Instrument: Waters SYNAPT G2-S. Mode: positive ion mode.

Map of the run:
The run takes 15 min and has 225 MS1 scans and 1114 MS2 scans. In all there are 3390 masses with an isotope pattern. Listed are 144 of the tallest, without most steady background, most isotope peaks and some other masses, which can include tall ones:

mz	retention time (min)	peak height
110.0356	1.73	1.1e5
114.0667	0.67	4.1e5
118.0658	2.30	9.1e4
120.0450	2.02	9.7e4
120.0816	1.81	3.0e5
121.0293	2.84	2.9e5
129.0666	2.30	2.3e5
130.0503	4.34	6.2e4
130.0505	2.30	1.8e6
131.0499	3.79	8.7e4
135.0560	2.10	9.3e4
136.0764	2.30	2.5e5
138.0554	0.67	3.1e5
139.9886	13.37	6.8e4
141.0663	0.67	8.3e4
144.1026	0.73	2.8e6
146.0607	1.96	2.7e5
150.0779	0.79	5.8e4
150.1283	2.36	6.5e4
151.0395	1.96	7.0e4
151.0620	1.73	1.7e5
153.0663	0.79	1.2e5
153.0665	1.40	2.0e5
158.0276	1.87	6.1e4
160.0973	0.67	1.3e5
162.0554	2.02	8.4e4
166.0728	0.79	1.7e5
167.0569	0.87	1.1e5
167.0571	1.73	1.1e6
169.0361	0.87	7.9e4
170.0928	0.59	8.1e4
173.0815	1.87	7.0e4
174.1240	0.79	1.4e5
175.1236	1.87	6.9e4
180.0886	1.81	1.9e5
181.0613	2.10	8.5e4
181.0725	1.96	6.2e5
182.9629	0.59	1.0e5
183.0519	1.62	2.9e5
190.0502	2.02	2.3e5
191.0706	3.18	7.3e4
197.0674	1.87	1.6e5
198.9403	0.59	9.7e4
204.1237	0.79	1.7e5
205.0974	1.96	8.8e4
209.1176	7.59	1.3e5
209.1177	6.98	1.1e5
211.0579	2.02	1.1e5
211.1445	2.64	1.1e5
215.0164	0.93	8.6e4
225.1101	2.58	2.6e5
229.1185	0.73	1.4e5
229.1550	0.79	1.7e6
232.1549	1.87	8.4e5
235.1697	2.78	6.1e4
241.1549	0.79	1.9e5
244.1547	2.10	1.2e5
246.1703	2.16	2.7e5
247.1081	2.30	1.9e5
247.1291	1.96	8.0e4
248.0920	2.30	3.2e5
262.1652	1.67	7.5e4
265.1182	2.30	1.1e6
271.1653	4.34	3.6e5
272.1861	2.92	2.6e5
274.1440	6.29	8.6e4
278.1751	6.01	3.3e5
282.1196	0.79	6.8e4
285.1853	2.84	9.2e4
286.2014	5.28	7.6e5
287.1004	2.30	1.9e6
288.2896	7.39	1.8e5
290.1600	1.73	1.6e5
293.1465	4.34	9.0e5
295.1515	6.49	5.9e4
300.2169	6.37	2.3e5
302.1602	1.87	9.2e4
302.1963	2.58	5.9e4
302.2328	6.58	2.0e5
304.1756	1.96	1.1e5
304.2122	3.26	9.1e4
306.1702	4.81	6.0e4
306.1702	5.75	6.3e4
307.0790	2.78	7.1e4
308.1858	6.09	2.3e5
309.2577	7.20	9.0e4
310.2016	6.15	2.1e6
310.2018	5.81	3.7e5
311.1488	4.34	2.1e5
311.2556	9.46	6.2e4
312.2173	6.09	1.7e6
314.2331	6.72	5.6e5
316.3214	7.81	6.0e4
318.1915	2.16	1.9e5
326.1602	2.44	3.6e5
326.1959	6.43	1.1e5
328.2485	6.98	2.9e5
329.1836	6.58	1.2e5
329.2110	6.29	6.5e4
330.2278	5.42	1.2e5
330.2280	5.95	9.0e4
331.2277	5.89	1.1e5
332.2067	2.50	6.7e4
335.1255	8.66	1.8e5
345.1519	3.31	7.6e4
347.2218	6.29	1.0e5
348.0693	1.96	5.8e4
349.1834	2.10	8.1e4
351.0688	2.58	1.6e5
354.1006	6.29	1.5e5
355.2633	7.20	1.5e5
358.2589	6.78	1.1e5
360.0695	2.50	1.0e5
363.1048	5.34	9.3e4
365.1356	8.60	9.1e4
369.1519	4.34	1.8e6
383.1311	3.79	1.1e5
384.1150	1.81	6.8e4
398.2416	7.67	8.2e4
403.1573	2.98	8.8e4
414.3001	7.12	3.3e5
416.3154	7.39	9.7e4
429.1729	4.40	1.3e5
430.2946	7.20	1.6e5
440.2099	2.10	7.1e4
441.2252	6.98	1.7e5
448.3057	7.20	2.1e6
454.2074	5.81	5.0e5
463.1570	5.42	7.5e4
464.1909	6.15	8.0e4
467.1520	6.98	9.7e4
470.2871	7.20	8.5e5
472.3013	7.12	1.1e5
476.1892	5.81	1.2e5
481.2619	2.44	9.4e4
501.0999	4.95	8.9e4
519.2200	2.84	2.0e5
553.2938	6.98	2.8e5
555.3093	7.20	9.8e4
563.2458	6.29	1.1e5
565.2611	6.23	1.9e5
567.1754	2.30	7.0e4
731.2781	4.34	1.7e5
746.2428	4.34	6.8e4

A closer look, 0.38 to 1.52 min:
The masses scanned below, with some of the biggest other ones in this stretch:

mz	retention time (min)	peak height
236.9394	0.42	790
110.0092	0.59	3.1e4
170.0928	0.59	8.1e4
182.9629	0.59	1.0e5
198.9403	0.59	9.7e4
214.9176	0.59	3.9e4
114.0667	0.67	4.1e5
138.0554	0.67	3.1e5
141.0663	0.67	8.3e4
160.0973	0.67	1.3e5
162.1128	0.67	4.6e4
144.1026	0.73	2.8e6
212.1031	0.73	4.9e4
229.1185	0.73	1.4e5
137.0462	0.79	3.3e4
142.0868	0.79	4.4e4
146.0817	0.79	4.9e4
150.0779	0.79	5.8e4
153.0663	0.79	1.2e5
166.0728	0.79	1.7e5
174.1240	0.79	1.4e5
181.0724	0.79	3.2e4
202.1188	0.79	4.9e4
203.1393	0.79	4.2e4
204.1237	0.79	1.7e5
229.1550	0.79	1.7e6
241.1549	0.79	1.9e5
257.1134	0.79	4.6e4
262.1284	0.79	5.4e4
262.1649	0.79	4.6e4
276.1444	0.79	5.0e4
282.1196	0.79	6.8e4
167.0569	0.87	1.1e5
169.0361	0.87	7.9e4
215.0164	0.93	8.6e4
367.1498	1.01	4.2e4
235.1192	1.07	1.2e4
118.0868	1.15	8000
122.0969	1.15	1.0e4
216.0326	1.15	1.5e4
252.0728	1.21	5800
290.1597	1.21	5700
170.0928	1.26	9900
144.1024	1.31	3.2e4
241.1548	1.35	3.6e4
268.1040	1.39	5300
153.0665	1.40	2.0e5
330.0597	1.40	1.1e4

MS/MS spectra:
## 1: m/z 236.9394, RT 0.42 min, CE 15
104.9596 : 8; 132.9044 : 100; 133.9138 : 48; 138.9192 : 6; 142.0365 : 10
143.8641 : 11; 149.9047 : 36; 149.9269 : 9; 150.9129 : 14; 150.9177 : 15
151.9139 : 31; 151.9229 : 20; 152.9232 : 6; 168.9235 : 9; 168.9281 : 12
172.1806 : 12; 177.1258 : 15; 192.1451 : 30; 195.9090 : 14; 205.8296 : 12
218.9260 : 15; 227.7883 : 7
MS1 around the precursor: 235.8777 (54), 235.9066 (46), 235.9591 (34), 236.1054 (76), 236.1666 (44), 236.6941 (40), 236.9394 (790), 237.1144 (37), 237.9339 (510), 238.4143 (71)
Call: Likely inorganic or metal-containing ion. This scan alone may not settle the call.

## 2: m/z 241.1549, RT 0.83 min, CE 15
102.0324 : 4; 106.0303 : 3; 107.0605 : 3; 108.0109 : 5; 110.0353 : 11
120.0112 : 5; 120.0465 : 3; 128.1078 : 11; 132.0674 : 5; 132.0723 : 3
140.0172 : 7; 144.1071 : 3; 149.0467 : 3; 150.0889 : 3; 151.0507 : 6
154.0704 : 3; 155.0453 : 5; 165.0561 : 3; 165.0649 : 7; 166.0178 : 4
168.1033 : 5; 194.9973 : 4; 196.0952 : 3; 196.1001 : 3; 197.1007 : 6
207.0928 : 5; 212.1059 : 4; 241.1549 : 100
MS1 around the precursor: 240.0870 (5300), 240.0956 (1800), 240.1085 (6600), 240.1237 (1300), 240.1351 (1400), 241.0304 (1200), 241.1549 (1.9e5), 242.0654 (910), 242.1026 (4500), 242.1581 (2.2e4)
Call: The ion is C12H21N2O3+. This scan alone may not settle the call.

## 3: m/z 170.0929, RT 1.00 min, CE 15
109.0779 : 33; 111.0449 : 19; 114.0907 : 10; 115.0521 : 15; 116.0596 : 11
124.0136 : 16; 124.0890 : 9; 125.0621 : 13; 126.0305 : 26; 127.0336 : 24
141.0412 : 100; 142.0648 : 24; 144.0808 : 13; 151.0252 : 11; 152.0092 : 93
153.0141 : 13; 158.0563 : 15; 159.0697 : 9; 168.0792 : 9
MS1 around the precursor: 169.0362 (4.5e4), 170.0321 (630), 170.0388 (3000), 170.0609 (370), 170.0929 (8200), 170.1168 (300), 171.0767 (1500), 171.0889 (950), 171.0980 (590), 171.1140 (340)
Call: Best ion formula, uncertain: C7H12N3O2+. Much of the strong signal is not assigned to this ion.

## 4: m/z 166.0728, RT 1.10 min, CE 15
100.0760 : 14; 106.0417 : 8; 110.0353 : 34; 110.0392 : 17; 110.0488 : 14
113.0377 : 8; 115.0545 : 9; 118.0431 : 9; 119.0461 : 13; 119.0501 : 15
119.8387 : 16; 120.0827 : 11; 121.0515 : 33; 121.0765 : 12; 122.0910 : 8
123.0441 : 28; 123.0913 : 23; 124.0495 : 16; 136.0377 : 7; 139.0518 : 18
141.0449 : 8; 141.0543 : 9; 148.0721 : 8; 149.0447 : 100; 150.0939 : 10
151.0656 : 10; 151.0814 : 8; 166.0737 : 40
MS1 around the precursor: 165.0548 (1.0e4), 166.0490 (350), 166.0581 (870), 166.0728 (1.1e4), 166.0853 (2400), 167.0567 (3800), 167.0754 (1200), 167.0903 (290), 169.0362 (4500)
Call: Best ion formula, uncertain: C6H8N5O+.
Annotated peaks:
- m/z 166.0737 C6H8N5O+ precursor
- m/z 149.0447 C6H5N4O+ loss of NH3
- m/z 124.0495 C5H6N3O+ loss of CH2N2
- m/z 121.0515 C5H5N4+ loss of CH3NO
- m/z 110.0353 C4H4N3O+ loss of C2H4N2
Chance of each structure for C6H7N5O [M+H]+:
- 1-Methylguanine, Cn1c(N)nc2nc[nH]c2c1=O (0.10)
- 6-(aminomethyl)-1,7-dihydropurin-2-one, NCc1[nH]c(=O)nc2nc[nH]c12 (0.09)
- other (0.81)

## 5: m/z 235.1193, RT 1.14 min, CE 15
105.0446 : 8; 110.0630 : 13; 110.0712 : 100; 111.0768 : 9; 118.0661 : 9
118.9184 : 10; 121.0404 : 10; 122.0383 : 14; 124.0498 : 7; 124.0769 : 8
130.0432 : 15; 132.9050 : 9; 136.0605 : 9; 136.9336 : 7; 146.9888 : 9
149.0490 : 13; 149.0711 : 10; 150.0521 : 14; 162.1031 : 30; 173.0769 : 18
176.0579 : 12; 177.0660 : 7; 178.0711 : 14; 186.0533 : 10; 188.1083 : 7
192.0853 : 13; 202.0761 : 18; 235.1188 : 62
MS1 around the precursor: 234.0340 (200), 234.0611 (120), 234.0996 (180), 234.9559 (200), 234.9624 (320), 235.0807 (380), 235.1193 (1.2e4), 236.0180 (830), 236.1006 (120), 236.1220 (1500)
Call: Tentatively Cyclo(his-pro), O=C1C(Cc2cnc[nH]2)N=C(O)C2CCCN12 (C11H14N4O2, [M+H]+).

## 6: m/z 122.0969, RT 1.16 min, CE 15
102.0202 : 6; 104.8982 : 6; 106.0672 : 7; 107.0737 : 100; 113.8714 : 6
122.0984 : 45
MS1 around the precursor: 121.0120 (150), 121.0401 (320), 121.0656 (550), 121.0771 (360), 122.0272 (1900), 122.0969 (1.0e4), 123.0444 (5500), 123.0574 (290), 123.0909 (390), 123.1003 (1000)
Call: Tentatively N,N-Dimethylaniline, CN(C)c1ccccc1 (C8H11N, [M+H]+).
Chance of each structure for C8H11N [M+H]+:
- N,N-Dimethylaniline, CN(C)c1ccccc1 (0.60)
- 2,4,6-Trimethylpyridine, Cc1cc(C)nc(C)c1 (0.05)
- 4-methylidenehepta-1,5-dien-3-imine, C=CC(=N)C(=C)C=CC (0.03)
- other (0.32)

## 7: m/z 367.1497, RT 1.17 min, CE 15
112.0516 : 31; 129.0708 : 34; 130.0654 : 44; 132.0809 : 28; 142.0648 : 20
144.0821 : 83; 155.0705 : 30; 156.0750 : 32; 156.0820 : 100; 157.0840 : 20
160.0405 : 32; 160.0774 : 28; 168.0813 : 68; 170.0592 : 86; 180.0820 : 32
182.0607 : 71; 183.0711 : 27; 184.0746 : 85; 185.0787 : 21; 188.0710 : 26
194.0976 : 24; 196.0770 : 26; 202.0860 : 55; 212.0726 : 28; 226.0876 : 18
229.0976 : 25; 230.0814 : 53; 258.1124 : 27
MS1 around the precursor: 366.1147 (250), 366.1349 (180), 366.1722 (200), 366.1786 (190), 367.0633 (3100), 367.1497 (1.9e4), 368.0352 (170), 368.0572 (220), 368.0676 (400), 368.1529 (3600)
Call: Small ions: 156.0820 C11H10N+, 144.0821 C10H10N+, 132.0809 C9H10N+, 130.0654 C9H8N+, 129.0708 C10H9+. No confident formula. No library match.

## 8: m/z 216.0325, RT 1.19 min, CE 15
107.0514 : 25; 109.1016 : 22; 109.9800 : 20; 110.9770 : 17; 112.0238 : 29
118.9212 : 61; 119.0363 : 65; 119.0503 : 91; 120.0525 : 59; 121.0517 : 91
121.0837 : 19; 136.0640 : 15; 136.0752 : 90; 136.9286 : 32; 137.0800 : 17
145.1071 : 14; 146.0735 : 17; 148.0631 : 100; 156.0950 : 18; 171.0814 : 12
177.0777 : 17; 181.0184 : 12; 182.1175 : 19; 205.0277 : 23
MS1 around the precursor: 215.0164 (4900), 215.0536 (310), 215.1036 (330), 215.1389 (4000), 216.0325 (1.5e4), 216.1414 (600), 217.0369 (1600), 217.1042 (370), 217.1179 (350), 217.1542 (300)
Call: Best ion formula, uncertain: C8H10NO4S+. May be an in-source fragment. Much of the strong signal is not assigned to this ion.

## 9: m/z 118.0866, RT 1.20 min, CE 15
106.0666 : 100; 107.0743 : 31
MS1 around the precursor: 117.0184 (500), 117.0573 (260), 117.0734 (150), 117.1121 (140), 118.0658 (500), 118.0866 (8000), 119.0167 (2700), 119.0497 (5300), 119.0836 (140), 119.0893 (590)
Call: Best ion formula, uncertain: C5H12NO2+. This scan alone may not settle the call. Much of the strong signal is not assigned to this ion.

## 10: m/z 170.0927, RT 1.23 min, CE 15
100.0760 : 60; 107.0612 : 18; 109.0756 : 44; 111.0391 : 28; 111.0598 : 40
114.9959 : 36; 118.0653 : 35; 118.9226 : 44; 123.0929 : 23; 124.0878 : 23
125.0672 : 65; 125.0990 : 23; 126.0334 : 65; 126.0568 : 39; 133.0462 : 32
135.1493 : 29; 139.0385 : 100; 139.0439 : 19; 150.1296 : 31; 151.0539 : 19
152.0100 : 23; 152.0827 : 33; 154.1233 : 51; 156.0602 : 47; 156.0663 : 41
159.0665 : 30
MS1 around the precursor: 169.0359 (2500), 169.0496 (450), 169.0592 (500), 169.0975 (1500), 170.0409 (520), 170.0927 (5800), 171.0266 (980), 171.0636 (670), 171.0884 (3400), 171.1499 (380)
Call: Best ion formula, uncertain: C7H12N3O2+. Much of the strong signal is not assigned to this ion.

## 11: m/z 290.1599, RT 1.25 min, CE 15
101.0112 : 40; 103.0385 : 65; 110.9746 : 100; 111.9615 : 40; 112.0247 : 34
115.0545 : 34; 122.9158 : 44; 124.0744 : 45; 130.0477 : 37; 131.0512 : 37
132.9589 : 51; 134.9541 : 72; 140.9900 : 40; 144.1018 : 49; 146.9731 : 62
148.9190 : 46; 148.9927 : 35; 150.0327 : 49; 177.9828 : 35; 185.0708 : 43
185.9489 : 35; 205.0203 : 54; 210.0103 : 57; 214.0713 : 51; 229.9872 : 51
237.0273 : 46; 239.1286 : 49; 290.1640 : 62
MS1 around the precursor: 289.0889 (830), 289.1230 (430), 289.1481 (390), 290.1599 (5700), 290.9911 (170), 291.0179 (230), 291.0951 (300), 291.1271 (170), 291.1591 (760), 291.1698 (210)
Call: Precursor loses C6H10O4 to 144.1018. Small ions: 115.0545 C9H7+, 103.0385 C4H7O3+. No confident formula. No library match.

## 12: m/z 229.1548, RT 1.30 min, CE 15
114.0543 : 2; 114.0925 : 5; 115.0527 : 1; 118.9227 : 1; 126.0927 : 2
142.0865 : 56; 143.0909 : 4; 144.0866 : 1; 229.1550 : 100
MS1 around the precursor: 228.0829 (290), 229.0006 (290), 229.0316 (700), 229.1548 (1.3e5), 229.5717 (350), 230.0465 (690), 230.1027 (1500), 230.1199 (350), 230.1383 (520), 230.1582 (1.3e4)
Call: Tentatively Tmap, CC(C(=O)N1CCCC1C(=O)[O-])[N+](C)(C)C (C11H21N2O3, [M]+).
Annotated peaks:
- m/z 229.1550 C11H21N2O3+ precursor
- m/z 142.0865 C7H12NO2+ loss of C4H9NO
- m/z 114.0925 C6H12NO+
Chance of each structure:
- Tmap, CC(C(=O)N1CCCC1C(=O)[O-])[N+](C)(C)C as [M]+ (0.66)
- C[N+](C)(C)CCC(=O)N1CCCC1C(=O)O as [M]+ (in silico) (0.03)
- other (0.31)

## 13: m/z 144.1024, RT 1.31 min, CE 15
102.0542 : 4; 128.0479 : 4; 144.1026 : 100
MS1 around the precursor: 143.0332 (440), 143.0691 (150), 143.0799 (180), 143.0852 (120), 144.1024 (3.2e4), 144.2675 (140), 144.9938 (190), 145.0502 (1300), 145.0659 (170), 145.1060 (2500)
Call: The ion is C7H14NO2+. This scan alone may not settle the call.
Annotated peaks:
- m/z 144.1026 C7H14NO2+ precursor
- m/z 102.0542 C4H8NO2+ loss of C3H6

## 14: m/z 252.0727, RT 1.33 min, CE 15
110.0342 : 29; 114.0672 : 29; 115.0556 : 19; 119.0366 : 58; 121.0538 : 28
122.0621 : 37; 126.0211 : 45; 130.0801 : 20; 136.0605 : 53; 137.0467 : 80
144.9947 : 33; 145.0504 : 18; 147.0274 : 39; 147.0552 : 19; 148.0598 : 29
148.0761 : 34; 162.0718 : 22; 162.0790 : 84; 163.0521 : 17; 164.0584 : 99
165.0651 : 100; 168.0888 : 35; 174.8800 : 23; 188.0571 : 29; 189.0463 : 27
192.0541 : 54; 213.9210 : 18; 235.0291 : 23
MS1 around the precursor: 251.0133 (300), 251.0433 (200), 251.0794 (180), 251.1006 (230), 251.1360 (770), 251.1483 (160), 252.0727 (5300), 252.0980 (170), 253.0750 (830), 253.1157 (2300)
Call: Precursor loses CH2O2 + H2O to 188.0571. No confident formula. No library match.

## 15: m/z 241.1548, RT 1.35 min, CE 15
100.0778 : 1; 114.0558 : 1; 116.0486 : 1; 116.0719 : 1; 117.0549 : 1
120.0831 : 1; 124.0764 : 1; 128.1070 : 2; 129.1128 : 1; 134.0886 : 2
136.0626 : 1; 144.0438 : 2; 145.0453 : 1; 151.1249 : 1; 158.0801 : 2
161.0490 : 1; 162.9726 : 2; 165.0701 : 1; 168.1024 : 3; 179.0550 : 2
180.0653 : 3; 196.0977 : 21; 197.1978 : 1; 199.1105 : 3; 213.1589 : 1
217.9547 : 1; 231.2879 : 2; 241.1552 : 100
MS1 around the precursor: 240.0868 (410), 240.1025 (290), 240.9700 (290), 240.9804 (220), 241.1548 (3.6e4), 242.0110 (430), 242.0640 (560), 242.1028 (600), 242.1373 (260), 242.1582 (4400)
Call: The ion is C12H21N2O3+. This scan alone may not settle the call.
Annotated peaks:
- m/z 241.1552 C12H21N2O3+ precursor
- m/z 213.1589 C11H21N2O2+ loss of CO
- m/z 196.0977 C10H14NO3+ loss of C2H7N
- m/z 168.1024 C9H14NO2+ loss of C3H7NO
- m/z 158.0801 C7H12NO3+ loss of C5H9N
- m/z 128.1070 C7H14NO+
- m/z 124.0764 C7H10NO+
- m/z 116.0719 C5H10NO2+
- m/z 116.0486 C8H6N+
- m/z 114.0558 C5H8NO2+

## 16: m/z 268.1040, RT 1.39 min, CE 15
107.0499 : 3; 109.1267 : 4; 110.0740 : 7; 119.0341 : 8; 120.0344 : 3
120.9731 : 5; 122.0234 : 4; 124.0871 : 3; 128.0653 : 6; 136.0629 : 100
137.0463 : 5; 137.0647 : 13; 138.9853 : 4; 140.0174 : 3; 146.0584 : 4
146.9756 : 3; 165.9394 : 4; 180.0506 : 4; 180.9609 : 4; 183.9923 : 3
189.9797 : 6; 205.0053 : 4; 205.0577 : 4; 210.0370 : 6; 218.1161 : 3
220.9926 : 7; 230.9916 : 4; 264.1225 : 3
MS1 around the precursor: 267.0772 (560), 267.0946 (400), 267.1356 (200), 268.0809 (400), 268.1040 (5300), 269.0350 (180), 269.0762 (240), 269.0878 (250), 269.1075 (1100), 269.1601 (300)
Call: Ion C10H14N5O4+, likely [M+H]+ of C10H13N5O4; structure open. Likely class: Purine nucleosides.
Annotated peaks:
- m/z 137.0463 C5H5N4O+
Chance of each structure for C10H13N5O4 [M+H]+:
- Adenosine, Nc1ncnc2c1ncn2C1OC(CO)C(O)C1O (0.11)
- 2-(hydroxymethyl)-5-(2-imino-1H-purin-9-yl)oxolane-3,4-diol, N=c1nc2c(c[nH]1)ncn2C1OC(CO)C(O)C1O (0.03)
- other (0.86)

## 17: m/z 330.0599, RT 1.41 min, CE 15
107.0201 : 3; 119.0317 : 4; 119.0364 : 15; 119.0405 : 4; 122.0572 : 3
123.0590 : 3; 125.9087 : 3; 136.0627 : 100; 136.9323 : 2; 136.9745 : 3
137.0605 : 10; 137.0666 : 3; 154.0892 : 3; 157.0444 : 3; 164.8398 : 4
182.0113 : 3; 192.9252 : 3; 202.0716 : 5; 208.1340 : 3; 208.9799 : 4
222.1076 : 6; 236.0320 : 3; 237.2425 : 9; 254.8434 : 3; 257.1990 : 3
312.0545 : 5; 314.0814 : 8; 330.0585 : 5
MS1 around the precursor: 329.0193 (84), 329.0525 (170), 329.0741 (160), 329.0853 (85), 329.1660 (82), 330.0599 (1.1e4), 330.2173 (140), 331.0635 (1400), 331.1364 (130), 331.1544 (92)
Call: Best ion formula, uncertain: C10H13N5O6P+.

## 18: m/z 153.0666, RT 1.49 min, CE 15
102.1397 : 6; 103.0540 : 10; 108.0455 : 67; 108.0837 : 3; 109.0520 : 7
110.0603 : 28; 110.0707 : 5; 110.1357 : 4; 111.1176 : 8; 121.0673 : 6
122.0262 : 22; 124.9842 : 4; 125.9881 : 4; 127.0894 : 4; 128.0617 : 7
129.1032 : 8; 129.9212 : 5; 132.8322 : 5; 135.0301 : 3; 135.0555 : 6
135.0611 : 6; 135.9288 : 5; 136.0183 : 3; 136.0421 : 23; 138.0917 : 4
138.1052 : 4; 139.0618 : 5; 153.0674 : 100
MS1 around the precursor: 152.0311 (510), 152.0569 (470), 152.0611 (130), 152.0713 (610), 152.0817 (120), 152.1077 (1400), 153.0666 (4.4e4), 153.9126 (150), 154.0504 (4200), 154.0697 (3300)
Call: Best ion formula, uncertain: C7H9N2O2+.
Annotated peaks:
- m/z 153.0674 C7H9N2O2+ precursor
- m/z 135.0555 C7H7N2O+ loss of H2O
- m/z 110.0603 C6H8NO+ loss of HNCO
- m/z 108.0455 C6H6NO+ loss of CH3NO

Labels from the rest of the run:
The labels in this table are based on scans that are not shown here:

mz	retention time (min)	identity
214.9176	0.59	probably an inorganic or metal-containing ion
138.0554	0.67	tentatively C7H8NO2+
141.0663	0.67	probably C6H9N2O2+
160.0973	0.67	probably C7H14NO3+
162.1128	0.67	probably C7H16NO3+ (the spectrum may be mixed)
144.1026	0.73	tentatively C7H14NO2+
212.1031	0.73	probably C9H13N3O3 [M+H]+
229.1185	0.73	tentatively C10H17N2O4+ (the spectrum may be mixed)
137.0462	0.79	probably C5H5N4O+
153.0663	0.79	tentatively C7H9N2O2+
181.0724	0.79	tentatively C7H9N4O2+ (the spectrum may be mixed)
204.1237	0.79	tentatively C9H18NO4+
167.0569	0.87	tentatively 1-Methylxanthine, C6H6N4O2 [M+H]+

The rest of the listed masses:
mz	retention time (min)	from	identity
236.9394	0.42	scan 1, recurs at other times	probably an inorganic or metal-containing ion (perhaps background, or a peak's tail)
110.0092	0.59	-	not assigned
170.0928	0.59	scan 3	tentatively C7H12N3O2+ (the spectrum may be mixed)
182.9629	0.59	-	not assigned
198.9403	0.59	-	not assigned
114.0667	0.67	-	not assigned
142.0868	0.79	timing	probably an in-source fragment of the molecule that gives 229.1550 (tentatively Tmap)
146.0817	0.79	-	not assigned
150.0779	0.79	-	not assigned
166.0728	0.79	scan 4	tentatively C6H8N5O+
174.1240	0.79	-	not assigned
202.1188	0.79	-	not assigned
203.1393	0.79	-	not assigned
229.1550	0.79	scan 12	tentatively Tmap, C11H21N2O3 [M]+
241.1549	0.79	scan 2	probably C12H21N2O3+
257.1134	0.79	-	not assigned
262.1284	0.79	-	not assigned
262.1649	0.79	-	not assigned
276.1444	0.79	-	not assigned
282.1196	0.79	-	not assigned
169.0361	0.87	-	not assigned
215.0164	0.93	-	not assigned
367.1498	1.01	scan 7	not assigned
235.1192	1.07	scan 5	tentatively Cyclo(his-pro), C11H14N4O2 [M+H]+
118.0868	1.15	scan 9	tentatively C5H12NO2+ (the spectrum may be mixed)
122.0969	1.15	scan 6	tentatively N,N-Dimethylaniline, C8H11N [M+H]+, usually a lab contaminant
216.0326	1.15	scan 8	tentatively C8H10NO4S+ (the spectrum may be mixed)
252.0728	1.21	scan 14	not assigned
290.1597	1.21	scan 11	not assigned
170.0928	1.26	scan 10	tentatively C7H12N3O2+ (the spectrum may be mixed)
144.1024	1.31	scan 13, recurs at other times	probably C7H14NO2+ (perhaps background, or a peak's tail)
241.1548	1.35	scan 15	probably C12H21N2O3+
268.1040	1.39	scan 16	probably C10H13N5O4 [M+H]+
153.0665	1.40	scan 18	tentatively C7H9N2O2+
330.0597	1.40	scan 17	tentatively C10H13N5O6P+

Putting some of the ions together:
- At 0.79 min, 2 masses probably come from one molecule, tentatively Tmap (C11H21N2O3): 229.1550 [M]+ and 142.0868 fragment.